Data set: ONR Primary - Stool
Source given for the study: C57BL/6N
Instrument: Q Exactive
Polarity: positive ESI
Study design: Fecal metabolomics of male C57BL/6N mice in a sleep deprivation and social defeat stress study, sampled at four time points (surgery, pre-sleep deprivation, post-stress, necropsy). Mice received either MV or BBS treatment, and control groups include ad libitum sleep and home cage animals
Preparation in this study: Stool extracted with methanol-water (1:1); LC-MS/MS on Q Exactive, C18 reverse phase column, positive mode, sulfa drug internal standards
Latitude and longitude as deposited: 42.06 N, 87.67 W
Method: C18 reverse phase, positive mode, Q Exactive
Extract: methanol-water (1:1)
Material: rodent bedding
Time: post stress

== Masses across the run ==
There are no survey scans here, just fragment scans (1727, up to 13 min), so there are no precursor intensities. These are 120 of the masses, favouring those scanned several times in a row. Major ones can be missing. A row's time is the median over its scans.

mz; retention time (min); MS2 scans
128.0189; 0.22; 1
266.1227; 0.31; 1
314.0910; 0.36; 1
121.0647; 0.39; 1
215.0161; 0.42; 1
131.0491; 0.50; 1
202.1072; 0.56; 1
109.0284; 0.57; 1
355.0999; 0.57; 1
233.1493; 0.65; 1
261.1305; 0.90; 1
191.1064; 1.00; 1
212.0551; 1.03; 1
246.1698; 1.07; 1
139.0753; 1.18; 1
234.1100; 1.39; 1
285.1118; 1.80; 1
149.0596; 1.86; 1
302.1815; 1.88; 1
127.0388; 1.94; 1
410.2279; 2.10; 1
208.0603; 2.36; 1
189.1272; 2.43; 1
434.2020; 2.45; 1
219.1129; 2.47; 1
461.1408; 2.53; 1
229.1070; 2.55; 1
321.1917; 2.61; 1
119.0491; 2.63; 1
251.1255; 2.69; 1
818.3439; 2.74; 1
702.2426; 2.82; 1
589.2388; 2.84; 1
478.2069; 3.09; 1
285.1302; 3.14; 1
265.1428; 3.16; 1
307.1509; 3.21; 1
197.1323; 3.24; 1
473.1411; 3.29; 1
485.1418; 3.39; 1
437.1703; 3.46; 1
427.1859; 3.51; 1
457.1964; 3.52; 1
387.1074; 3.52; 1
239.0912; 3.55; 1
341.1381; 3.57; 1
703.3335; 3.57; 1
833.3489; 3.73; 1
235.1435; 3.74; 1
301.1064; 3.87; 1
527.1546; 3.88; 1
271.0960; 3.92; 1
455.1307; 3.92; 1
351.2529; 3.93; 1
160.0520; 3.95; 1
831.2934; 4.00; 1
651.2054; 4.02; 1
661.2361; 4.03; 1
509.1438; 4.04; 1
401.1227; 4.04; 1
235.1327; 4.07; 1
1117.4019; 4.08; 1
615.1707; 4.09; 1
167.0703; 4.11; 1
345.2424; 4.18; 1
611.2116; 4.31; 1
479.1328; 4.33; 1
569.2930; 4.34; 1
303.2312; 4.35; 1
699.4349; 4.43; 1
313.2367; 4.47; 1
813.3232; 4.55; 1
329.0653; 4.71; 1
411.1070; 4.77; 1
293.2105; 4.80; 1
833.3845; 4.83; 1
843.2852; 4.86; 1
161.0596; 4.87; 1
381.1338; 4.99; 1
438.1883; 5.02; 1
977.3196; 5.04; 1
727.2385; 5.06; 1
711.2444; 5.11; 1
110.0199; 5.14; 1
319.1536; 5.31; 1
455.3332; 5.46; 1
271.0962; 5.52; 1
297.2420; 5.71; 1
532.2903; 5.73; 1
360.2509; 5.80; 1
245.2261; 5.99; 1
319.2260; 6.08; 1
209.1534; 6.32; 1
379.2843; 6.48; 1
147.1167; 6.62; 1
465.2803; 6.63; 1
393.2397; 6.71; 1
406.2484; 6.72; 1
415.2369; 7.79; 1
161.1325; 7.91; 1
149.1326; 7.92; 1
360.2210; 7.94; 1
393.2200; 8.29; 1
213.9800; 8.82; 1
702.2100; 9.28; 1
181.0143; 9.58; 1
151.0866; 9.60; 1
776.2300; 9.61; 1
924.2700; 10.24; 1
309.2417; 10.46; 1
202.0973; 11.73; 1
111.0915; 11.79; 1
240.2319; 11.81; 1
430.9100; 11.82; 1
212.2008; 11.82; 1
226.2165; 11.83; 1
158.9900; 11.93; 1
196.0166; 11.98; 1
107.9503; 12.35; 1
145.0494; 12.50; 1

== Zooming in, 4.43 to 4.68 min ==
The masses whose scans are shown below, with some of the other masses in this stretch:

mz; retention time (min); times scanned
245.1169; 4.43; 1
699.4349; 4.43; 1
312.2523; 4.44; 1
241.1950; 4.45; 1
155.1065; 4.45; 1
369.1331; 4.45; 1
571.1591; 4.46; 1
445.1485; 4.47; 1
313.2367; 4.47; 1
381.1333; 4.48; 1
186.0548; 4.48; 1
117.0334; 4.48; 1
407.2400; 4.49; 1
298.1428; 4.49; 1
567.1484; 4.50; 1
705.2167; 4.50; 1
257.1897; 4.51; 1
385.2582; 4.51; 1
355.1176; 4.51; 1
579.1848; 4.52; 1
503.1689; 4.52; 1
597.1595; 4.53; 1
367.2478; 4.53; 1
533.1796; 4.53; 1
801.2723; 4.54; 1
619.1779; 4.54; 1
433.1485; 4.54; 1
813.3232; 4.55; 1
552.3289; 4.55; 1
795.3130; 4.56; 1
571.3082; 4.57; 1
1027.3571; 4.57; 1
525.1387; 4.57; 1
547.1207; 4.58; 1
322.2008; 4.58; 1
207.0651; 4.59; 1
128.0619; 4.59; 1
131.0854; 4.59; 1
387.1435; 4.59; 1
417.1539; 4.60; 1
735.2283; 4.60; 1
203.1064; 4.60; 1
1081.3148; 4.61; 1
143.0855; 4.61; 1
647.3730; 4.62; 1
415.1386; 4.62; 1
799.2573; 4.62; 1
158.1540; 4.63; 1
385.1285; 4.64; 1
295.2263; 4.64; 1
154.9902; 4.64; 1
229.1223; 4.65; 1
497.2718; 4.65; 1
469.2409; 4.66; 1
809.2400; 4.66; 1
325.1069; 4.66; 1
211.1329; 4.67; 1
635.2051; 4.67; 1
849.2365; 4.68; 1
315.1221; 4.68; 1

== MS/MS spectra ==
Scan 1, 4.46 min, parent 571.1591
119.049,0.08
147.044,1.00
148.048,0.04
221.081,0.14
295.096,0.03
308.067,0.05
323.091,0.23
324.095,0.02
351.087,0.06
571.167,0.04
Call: Tentative composition C32H27O10+.
Annotated peaks:
- 351.087 C20H15O6+
- 323.091 C19H15O5+
- 221.081 C12H13O4+
- 147.044 C9H7O2+
- 119.049 C8H7O+

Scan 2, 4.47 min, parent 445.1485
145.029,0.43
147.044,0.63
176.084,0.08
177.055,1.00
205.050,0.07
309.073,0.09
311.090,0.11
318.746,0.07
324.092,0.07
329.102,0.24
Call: Ion C23H25O9+, likely [M+H]+ of C23H24O9; structure open.
Annotated peaks:
- 329.102 C18H17O6+ (loss of C5H8O3)
- 205.050 C11H9O4+
- 177.055 C10H9O3+
- 147.044 C9H7O2+
- 145.029 C9H5O2+
Structure candidates for C23H24O9 [M+H]+, most likely first:
- Diferuloyl glycerol, COc1cc(C=CC(=O)OCC(O)COC(=O)C=Cc2ccc(O)c(OC)c2)ccc1O: 0.14
- COc1cc(C=CC(=O)C(O)(C(=O)C=Cc2ccc(O)c(OC)c2)C(O)CO)ccc1O (in silico): 0.13
- something else: 0.73

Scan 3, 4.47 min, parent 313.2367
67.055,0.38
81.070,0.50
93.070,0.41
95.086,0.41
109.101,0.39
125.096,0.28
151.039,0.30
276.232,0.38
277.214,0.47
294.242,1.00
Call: The ion is C18H33O4+.
Annotated peaks:
- 125.096 C8H13O+ (loss of C10H20O3)
- 109.101 C8H13+
- 95.086 C7H11+
- 93.070 C7H9+
- 81.070 C6H9+
- 67.055 C5H7+

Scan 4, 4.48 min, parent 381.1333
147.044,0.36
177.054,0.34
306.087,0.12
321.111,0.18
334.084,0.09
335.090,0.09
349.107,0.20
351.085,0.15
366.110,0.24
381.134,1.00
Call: The ion is C22H21O6+.
Annotated peaks:
- 381.134 C22H21O6+ precursor
- 366.110 C21H18O6+•
- 349.107 C21H17O5+ (loss of CH4O)
- 335.090 C20H15O5+ (loss of C2H6O)
- 334.084 C20H14O5+•
- 321.111 C20H17O4+ (loss of C2H4O2)
- 306.087 C19H14O4+•
- 177.054 C10H9O3+
- 147.044 C9H7O2+

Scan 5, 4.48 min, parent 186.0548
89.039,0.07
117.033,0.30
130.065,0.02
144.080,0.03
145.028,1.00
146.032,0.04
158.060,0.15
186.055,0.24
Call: The ion is C11H8NO2+.
Annotated peaks:
- 186.055 C11H8NO2+ precursor
- 158.060 C10H8NO+ (loss of CO)
- 145.028 C9H5O2+ (loss of C2H3N)
- 117.033 C8H5O+ (loss of C3H3NO)
- 89.039 C7H5+ (loss of C4H3NO2)

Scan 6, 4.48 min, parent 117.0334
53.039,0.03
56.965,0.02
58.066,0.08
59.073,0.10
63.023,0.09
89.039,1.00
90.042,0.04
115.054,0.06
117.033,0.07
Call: Tentative composition C8H5O+.
Annotated peaks:
- 117.033 C8H5O+ precursor
- 89.039 C7H5+ (loss of CO)
- 63.023 C5H3+ (loss of C3H2O)

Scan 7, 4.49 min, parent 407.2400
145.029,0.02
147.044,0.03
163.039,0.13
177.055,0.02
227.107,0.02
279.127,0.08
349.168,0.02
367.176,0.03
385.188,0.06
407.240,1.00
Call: Tentative composition C21H36NaO6+. This scan alone may not settle the call.

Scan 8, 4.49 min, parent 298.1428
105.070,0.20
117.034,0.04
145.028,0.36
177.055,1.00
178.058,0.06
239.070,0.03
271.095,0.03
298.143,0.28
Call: The ion is C18H20NO3+.
Annotated peaks:
- 298.143 C18H20NO3+ precursor
- 177.055 C10H9O3+ (loss of C8H11N)
- 145.028 C9H5O2+ (loss of C9H15NO)
- 105.070 C8H9+ (loss of C10H11NO3)

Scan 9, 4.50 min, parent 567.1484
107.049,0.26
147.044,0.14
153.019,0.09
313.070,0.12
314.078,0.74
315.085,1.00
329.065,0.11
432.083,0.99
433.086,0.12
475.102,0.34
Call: Fragments with one fitting formula: 107.049 C7H7O+.

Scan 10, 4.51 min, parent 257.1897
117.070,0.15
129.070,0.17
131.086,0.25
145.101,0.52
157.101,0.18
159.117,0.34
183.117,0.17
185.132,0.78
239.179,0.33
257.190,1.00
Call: The ion is C18H25O+.
Annotated peaks:
- 257.190 C18H25O+ precursor
- 239.179 C18H23+ (loss of H2O)
- 185.132 C14H17+ (loss of C4H8O)
- 183.117 C14H15+ (loss of C4H10O)
- 159.117 C12H15+ (loss of C6H10O)
- 157.101 C12H13+ (loss of C6H12O)
- 145.101 C11H13+ (loss of C7H12O)
- 131.086 C10H11+ (loss of C8H14O)
- 129.070 C10H9+ (loss of C8H16O)
- 117.070 C9H9+ (loss of C9H16O)

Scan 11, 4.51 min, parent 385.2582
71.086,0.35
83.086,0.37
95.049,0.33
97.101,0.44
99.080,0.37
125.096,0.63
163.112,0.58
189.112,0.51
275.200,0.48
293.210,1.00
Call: The ion is C21H37O6+.
Annotated peaks:
- 293.210 C18H29O3+ (loss of C3H8O3)
- 275.200 C18H27O2+
- 189.112 C9H17O4+ (loss of C12H20O2)
- 163.112 C11H15O+
- 125.096 C8H13O+
- 99.080 C6H11O+
- 97.101 C7H13+
- 95.049 C6H7O+
- 83.086 C6H11+
- 71.086 C5H11+

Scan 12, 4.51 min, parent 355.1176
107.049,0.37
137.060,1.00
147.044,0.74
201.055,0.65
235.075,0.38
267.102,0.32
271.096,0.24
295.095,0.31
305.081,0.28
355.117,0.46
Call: The ion is C20H19O6+.
Annotated peaks:
- 355.117 C20H19O6+ precursor
- 305.081 C19H13O4+
- 295.095 C18H15O4+ (loss of C2H4O2)
- 271.096 C16H15O4+ (loss of C4H4O2)
- 267.102 C17H15O3+ (loss of C3H4O3)
- 235.075 C16H11O2+ (loss of C4H8O4)
- 201.055 C12H9O3+ (loss of C8H10O3)
- 147.044 C9H7O2+
- 137.060 C8H9O2+
- 107.049 C7H7O+

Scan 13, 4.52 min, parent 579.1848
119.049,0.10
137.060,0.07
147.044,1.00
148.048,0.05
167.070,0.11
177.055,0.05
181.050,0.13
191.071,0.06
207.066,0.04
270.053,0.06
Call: Fragments with one fitting formula: 167.070 C9H11O3+, 137.060 C8H9O2+.

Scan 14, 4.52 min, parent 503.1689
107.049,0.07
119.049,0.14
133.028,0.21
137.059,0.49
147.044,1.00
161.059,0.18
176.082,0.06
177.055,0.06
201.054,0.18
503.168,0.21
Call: Tentatively COc1cc(C2Oc3c(OC)cc(C=CC=O)cc3C2COC(=O)C=Cc2ccc(O)cc2)ccc1O or a related isomer (C29H26O8, [M+H]+).
Annotated peaks:
- 503.168 C29H27O8+ precursor
- 201.054 C12H9O3+
- 177.055 C10H9O3+
- 161.059 C10H9O2+
- 147.044 C9H7O2+
- 137.059 C8H9O2+
- 133.028 C8H5O2+
- 119.049 C8H7O+
- 107.049 C7H7O+
Structure candidates for C29H26O8 [M+H]+, most likely first:
- COc1cc(C2Oc3c(OC)cc(C=CC=O)cc3C2COC(=O)C=Cc2ccc(O)cc2)ccc1O: 0.42
- something else: 0.58

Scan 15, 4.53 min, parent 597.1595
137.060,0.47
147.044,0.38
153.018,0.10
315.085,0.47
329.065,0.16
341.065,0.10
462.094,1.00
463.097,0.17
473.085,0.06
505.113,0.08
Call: Ion C30H29O13+, likely [M+H]+ of C30H28O13; structure open.
Annotated peaks:
- 505.113 C27H21O10+ (loss of C3H8O3)
- 462.094 C25H18O9+•
- 341.065 C18H13O7+
- 329.065 C17H13O7+
- 315.085 C17H15O6+
- 153.018 C7H5O4+
- 147.044 C9H7O2+
- 137.060 C8H9O2+

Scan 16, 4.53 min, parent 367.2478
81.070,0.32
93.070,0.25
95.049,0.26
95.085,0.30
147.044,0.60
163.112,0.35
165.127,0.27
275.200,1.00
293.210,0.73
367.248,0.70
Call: The ion is C21H35O5+.
Annotated peaks:
- 367.248 C21H35O5+ precursor
- 293.210 C18H29O3+ (loss of C3H6O2)
- 275.200 C18H27O2+ (loss of C3H8O3)
- 165.127 C11H17O+
- 163.112 C11H15O+
- 147.044 C9H7O2+
- 95.085 C7H11+
- 95.049 C6H7O+
- 93.070 C7H9+
- 81.070 C6H9+

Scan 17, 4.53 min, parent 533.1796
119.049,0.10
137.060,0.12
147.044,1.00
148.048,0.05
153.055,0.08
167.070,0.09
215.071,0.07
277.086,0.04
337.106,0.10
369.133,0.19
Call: Ion C30H29O9+, likely [M+H]+ of C30H28O9; structure open.
Annotated peaks:
- 369.133 C21H21O6+ (loss of C9H8O3)
- 337.106 C20H17O5+ (loss of C10H12O4)
- 215.071 C13H11O3+
- 167.070 C9H11O3+
- 153.055 C8H9O3+
- 147.044 C9H7O2+
- 137.060 C8H9O2+
- 119.049 C8H7O+

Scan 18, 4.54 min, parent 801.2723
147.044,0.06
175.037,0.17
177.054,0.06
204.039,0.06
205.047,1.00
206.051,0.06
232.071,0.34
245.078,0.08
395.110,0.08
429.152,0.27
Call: Tentative composition C41H46NaO15+.
Annotated peaks:
- 429.152 C21H26NaO8+
- 395.110 C20H20NaO7+
- 245.078 C12H14NaO4+
- 232.071 C11H13NaO4+•
- 205.047 C9H10NaO4+
- 177.054 C10H9O3+
- 175.037 C8H8NaO3+
- 147.044 C9H7O2+

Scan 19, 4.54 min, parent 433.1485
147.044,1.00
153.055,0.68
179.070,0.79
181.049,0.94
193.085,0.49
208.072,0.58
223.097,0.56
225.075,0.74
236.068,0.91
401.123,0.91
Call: Ion C22H25O9+, likely [M+H]+ of C22H24O9; structure open.
Annotated peaks:
- 401.123 C21H21O8+ (loss of CH4O)
- 236.068 C12H12O5+•
- 225.075 C11H13O5+
- 223.097 C12H15O4+
- 208.072 C11H12O4+•
- 193.085 C11H13O3+
- 181.049 C9H9O4+
- 179.070 C10H11O3+
- 153.055 C8H9O3+
- 147.044 C9H7O2+
Structure candidates for C22H24O9 [M+H]+, most likely first:
- COc1cc(C(=O)C(CO)Oc2c(OC)cc(C=CC=O)cc2OC)cc(OC)c1O (in silico): 0.12
- COc1cc(C(C)=O)ccc1OC(CO)C(=O)c1cc(OC)c(OC(C)=O)c(OC)c1: 0.11
- something else: 0.77

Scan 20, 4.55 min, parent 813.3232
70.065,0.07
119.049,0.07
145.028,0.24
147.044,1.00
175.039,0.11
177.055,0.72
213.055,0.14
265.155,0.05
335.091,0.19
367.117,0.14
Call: Tentative composition C44H49N2O13+. Another ion of the same compound would help confirm this.
Annotated peaks:
- 367.117 C21H19O6+
- 335.091 C20H15O5+
- 265.155 C14H21N2O3+
- 213.055 C13H9O3+
- 177.055 C10H9O3+
- 175.039 C10H7O3+
- 147.044 C9H7O2+
- 145.028 C9H5O2+
- 119.049 C8H7O+
- 70.065 C4H8N+

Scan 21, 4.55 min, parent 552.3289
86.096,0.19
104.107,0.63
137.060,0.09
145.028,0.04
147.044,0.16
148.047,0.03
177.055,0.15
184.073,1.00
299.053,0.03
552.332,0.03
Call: Tentatively the lipid LPC 18:2;O2 (C26H50NO9P, [M+H]+).
Annotated peaks:
- 552.332 C26H51NO9P+ precursor
- 184.073 C5H15NO4P+
- 177.055 C10H9O3+
- 147.044 C9H7O2+
- 145.028 C9H5O2+
- 137.060 C8H9O2+
- 104.107 C5H14NO+
- 86.096 C5H12N+

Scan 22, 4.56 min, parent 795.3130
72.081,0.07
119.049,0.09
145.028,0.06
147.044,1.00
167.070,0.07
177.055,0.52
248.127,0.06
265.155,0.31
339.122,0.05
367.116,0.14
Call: Tentative composition C44H47N2O12+.
Annotated peaks:
- 367.116 C21H19O6+
- 339.122 C20H19O5+
- 265.155 C14H21N2O3+
- 248.127 C14H18NO3+
- 177.055 C10H9O3+
- 167.070 C9H11O3+
- 147.044 C9H7O2+
- 145.028 C9H5O2+
- 119.049 C8H7O+
- 72.081 C4H10N+

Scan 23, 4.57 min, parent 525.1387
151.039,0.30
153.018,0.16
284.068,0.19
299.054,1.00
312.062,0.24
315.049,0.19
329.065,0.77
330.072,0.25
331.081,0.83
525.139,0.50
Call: Ion C27H25O11+, likely [M+H]+ of C27H24O11; structure open.
Annotated peaks:
- 525.139 C27H25O11+ precursor
- 331.081 C17H15O7+ (loss of C10H10O4)
- 330.072 C17H14O7+•
- 329.065 C17H13O7+ (loss of C10H12O4)
- 315.049 C16H11O7+
- 312.062 C17H12O6+•
- 299.054 C16H11O6+
- 284.068 C16H12O5+•
- 153.018 C7H5O4+
- 151.039 C8H7O3+
Structure candidates for C27H24O11 [M+H]+, most likely first:
- COc1cc(C(=O)C(CO)Oc2c(OC)cc(-c3cc(=O)c4c(O)cc(O)cc4o3)cc2OC)ccc1O (in silico): 0.20
- something else: 0.80

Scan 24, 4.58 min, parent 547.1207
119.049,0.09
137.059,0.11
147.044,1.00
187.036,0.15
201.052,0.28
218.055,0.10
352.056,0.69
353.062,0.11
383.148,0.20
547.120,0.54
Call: Appears at about the same time as scan 23, and together they fit one molecule, C27H24O11, as [M+H]+ there and [M+Na]+ here. So this ion is probably C27H24NaO11+.
Annotated peaks:
- 547.120 C27H24NaO11+ precursor
- 352.056 C17H13NaO7+•
- 218.055 C10H11NaO4+•
- 201.052 C10H10NaO3+
- 187.036 C9H8NaO3+
- 147.044 C9H7O2+
- 137.059 C8H9O2+
- 119.049 C8H7O+

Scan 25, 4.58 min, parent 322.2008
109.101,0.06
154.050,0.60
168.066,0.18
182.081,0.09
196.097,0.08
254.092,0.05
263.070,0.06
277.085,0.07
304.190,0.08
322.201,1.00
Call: The ion is C18H28NO4+.
Annotated peaks:
- 322.201 C18H28NO4+ precursor
- 304.190 C18H26NO3+ (loss of H2O)
- 196.097 C10H14NO3+ (loss of C8H14O)
- 182.081 C9H12NO3+ (loss of C9H16O)
- 168.066 C8H10NO3+ (loss of C10H18O)
- 154.050 C7H8NO3+ (loss of C11H20O)
- 109.101 C8H13+
Structure candidates for C18H27NO4 [M+H]+, most likely first:
- CCC1Oc2ccn(OC)c(=O)c2C2C(C)CC(C)C(O)C12C: 0.07
- CCC(C)(O)C1CCCCC1COc1cncc(OC)c1C=O: 0.03
- something else: 0.90

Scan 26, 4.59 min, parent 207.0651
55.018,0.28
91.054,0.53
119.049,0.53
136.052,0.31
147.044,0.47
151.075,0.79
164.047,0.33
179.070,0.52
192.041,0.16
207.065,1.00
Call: The ion is C11H11O4+.
Annotated peaks:
- 207.065 C11H11O4+ precursor
- 192.041 C10H8O4+•
- 179.070 C10H11O3+ (loss of CO)
- 164.047 C9H8O3+•
- 151.075 C9H11O2+ (loss of C2O2)
- 147.044 C9H7O2+ (loss of C2H4O2)
- 136.052 C8H8O2+•
- 119.049 C8H7O+ (loss of C3H4O3)
- 91.054 C7H7+ (loss of C4H4O4)
- 55.018 C3H3O+ (loss of C8H8O3)

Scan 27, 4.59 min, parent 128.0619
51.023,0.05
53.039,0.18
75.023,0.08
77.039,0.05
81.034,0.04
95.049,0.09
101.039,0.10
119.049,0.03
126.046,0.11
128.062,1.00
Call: Fragments with one fitting formula: 101.039 C8H5+, 53.039 C4H5+, 51.023 C4H3+. Tentative formulas, best first: C5H7FN3+ 0.09.

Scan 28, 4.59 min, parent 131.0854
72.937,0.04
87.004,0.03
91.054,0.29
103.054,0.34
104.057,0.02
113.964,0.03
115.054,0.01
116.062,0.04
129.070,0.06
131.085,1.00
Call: The ion is C10H11+.
Annotated peaks:
- 131.085 C10H11+ precursor
- 116.062 C9H8+•
- 103.054 C8H7+ (loss of C2H4)
- 91.054 C7H7+ (loss of C3H4)

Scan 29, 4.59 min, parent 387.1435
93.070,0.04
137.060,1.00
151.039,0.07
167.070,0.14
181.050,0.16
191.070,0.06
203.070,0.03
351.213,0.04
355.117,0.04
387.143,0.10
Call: Ion C21H23O7+, likely [M+H]+ of C21H22O7; structure open.
Annotated peaks:
- 387.143 C21H23O7+ precursor
- 191.070 C11H11O3+ (loss of C10H12O4)
- 181.050 C9H9O4+
- 167.070 C9H11O3+
- 151.039 C8H7O3+
- 137.060 C8H9O2+

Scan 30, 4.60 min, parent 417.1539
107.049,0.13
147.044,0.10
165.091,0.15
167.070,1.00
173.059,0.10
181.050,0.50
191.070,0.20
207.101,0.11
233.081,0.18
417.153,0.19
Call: Tentatively Ciwujiatone, COc1cc(C(=O)C2COC(c3cc(OC)c(O)c(OC)c3)C2CO)cc(OC)c1O or a related isomer (C22H26O9, [M+H-H2O]+). Likely class: Furanoid lignans.
Annotated peaks:
- 417.153 C22H25O8+ precursor
- 233.081 C13H13O4+ (loss of C9H12O4)
- 207.101 C12H15O3+
- 191.070 C11H11O3+
- 181.050 C9H9O4+
- 173.059 C11H9O2+
- 167.070 C9H11O3+
- 165.091 C10H13O2+
- 147.044 C9H7O2+
- 107.049 C7H7O+
Structure candidates for C22H26O9 [M+H-H2O]+, most likely first:
- Ciwujiatone, COc1cc(C(=O)C2COC(c3cc(OC)c(O)c(OC)c3)C2CO)cc(OC)c1O: 0.33
- COc1cc(C2OCC3C2COC3(O)c2cc(OC)c(O)c(OC)c2)cc(OC)c1O (in silico): 0.03
- something else: 0.64

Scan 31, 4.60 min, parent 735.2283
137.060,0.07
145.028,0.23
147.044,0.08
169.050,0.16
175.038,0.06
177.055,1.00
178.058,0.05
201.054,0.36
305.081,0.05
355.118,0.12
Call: Tentative composition C38H39O15+.
Annotated peaks:
- 355.118 C20H19O6+
- 305.081 C19H13O4+
- 201.054 C12H9O3+
- 177.055 C10H9O3+
- 175.038 C10H7O3+
- 169.050 C8H9O4+
- 147.044 C9H7O2+
- 145.028 C9H5O2+
- 137.060 C8H9O2+

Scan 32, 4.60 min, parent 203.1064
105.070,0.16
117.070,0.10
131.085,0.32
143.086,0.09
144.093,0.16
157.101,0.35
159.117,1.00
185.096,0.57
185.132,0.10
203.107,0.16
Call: The ion is C13H15O2+.
Annotated peaks:
- 203.107 C13H15O2+ precursor
- 185.096 C13H13O+ (loss of H2O)
- 159.117 C12H15+ (loss of CO2)
- 157.101 C12H13+ (loss of CH2O2)
- 144.093 C11H12+•
- 143.086 C11H11+ (loss of C2H4O2)
- 131.085 C10H11+ (loss of C3H4O2)
- 117.070 C9H9+ (loss of C4H6O2)
- 105.070 C8H9+ (loss of C5H6O2)

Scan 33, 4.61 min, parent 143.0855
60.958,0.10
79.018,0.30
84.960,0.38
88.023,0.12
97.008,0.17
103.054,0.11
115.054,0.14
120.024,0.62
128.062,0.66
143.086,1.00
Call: The ion is C11H11+. May be an in-source fragment.

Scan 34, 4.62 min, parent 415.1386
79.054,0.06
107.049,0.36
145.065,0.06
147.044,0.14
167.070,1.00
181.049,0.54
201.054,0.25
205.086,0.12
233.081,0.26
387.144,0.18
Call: The ion is C22H23O8+.
Annotated peaks:
- 387.144 C21H23O7+ (loss of CO)
- 233.081 C13H13O4+ (loss of C9H10O4)
- 205.086 C12H13O3+
- 201.054 C12H9O3+
- 181.049 C9H9O4+
- 167.070 C9H11O3+
- 147.044 C9H7O2+
- 145.065 C10H9O+
- 107.049 C7H7O+
- 79.054 C6H7+
Structure candidates, most likely first:
- COc1cc(C=C(C=O)C(C=O)=Cc2cc(OC)c(O)c(OC)c2)cc(OC)c1O as [M+H]+: 0.19
- C=C(C(=O)c1cc(OC)c(O)c(OC)c1)C(CO)C(=O)c1cc(OC)c(O)c(OC)c1 as [M+H-H2O]+: 0.07
- COc1cc(C2OC(=O)C3C(c4cc(OC)c(O)c(OC)c4)OCC23)cc(OC)c1O as [M+H-H2O]+ (in silico): 0.04
- something else: 0.70

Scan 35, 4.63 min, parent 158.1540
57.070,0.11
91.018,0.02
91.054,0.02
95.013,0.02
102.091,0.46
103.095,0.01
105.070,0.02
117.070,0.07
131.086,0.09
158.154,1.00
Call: Ion C9H20NO+, likely [M+H]+ of C9H19NO; structure open. This scan alone may not settle the call.
Annotated peaks:
- 158.154 C9H20NO+ precursor
- 102.091 C5H12NO+ (loss of C4H8)
- 57.070 C4H9+ (loss of C5H11NO)

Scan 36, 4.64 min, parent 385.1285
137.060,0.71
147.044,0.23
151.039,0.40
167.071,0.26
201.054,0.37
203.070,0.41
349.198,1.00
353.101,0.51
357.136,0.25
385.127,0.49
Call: Tentative composition C21H21O7+. This scan alone may not settle the call.
Annotated peaks:
- 385.127 C21H21O7+ precursor
- 353.101 C20H17O6+ (loss of CH4O)
- 203.070 C12H11O3+ (loss of C9H10O4)
- 201.054 C12H9O3+ (loss of C9H12O4)
- 151.039 C8H7O3+
- 147.044 C9H7O2+
- 137.060 C8H9O2+

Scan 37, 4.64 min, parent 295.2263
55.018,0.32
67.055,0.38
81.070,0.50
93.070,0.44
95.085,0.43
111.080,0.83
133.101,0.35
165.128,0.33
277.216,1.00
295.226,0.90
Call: The ion is C18H31O3+.
Annotated peaks:
- 295.226 C18H31O3+ precursor
- 277.216 C18H29O2+ (loss of H2O)
- 165.128 C11H17O+ (loss of C7H14O2)
- 133.101 C10H13+ (loss of C8H18O3)
- 111.080 C7H11O+ (loss of C11H20O2)
- 95.085 C7H11+
- 93.070 C7H9+
- 81.070 C6H9+
- 67.055 C5H7+
- 55.018 C3H3O+

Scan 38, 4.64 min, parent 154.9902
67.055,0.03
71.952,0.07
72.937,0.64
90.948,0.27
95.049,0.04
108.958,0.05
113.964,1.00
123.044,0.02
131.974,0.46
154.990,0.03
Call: Reads as inorganic or metal-containing ion.

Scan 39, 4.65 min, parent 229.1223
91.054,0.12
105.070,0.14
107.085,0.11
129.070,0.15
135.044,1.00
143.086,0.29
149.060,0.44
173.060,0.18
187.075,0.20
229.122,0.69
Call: The ion is C15H17O2+.
Annotated peaks:
- 229.122 C15H17O2+ precursor
- 187.075 C12H11O2+ (loss of C3H6)
- 173.060 C11H9O2+ (loss of C4H8)
- 149.060 C9H9O2+ (loss of C6H8)
- 143.086 C11H11+ (loss of C4H6O2)
- 135.044 C8H7O2+ (loss of C7H10)
- 129.070 C10H9+ (loss of C5H8O2)
- 107.085 C8H11+ (loss of C7H6O2)
- 105.070 C8H9+ (loss of C7H8O2)
- 91.054 C7H7+ (loss of C8H10O2)

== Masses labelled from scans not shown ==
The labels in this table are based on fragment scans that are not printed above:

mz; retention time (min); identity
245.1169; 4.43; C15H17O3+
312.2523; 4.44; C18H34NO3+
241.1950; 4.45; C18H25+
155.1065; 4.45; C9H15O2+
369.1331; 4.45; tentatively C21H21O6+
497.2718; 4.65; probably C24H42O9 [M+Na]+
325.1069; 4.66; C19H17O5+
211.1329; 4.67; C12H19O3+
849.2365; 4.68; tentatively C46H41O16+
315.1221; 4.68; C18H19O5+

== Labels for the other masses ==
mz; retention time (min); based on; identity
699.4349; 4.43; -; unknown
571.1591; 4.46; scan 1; tentatively C32H27O10+
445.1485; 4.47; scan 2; probably C23H24O9 [M+H]+
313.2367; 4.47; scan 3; C18H33O4+
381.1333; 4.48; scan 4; C22H21O6+
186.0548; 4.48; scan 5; C11H8NO2+
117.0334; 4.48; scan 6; tentatively C8H5O+
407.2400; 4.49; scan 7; tentatively C21H36NaO6+
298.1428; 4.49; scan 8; C18H20NO3+
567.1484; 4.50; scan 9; unknown
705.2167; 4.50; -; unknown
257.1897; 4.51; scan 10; C18H25O+
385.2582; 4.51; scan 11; C21H37O6+
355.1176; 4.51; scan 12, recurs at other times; C20H19O6+ (perhaps background, or a peak's tail)
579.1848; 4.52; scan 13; unknown
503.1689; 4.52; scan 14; tentatively COc1cc(C2Oc3c(OC)cc(C=CC=O)cc3C2COC(=O)C=Cc2ccc(O)cc2)ccc1O or an isomer, C29H26O8 [M+H]+
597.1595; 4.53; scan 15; probably C30H28O13 [M+H]+
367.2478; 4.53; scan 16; C21H35O5+
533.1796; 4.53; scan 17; probably C30H28O9 [M+H]+
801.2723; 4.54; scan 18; tentatively C41H46NaO15+
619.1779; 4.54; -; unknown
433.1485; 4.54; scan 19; probably C22H24O9 [M+H]+
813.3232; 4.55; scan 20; tentatively C44H49N2O13+
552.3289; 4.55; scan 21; tentatively LPC 18:2;O2, C26H50NO9P [M+H]+
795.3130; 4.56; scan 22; tentatively C44H47N2O12+
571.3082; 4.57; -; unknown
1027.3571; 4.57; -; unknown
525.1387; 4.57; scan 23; probably C27H24O11 [M+H]+
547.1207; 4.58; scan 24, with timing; probably [M+Na]+ of the molecule that gives 525.1387 (C27H24O11)
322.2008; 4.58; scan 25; C18H28NO4+
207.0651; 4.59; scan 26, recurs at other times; C11H11O4+ (perhaps background, or a peak's tail)
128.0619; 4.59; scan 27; unknown
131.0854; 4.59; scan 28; C10H11+
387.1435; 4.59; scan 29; probably C21H22O7 [M+H]+
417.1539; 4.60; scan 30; tentatively Ciwujiatone or an isomer, C22H26O9 [M+H-H2O]+
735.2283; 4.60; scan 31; tentatively C38H39O15+
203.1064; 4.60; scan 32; C13H15O2+
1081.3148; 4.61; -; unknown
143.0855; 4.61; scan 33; probably C11H11+
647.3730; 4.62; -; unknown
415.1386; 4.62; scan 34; C22H23O8+
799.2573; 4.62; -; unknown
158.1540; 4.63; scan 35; probably C9H19NO [M+H]+
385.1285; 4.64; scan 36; tentatively C21H21O7+
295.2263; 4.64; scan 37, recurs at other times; C18H31O3+ (perhaps background, or a peak's tail)
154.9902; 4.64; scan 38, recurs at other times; probably an inorganic or metal-containing ion (perhaps background, or a peak's tail)
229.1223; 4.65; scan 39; C15H17O2+
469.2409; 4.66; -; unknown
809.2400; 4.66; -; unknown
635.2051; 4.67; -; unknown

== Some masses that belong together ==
- At 4.57 min, 2 masses probably come from one molecule, C27H24O11: 525.1387 [M+H]+ and 547.1207 [M+Na]+.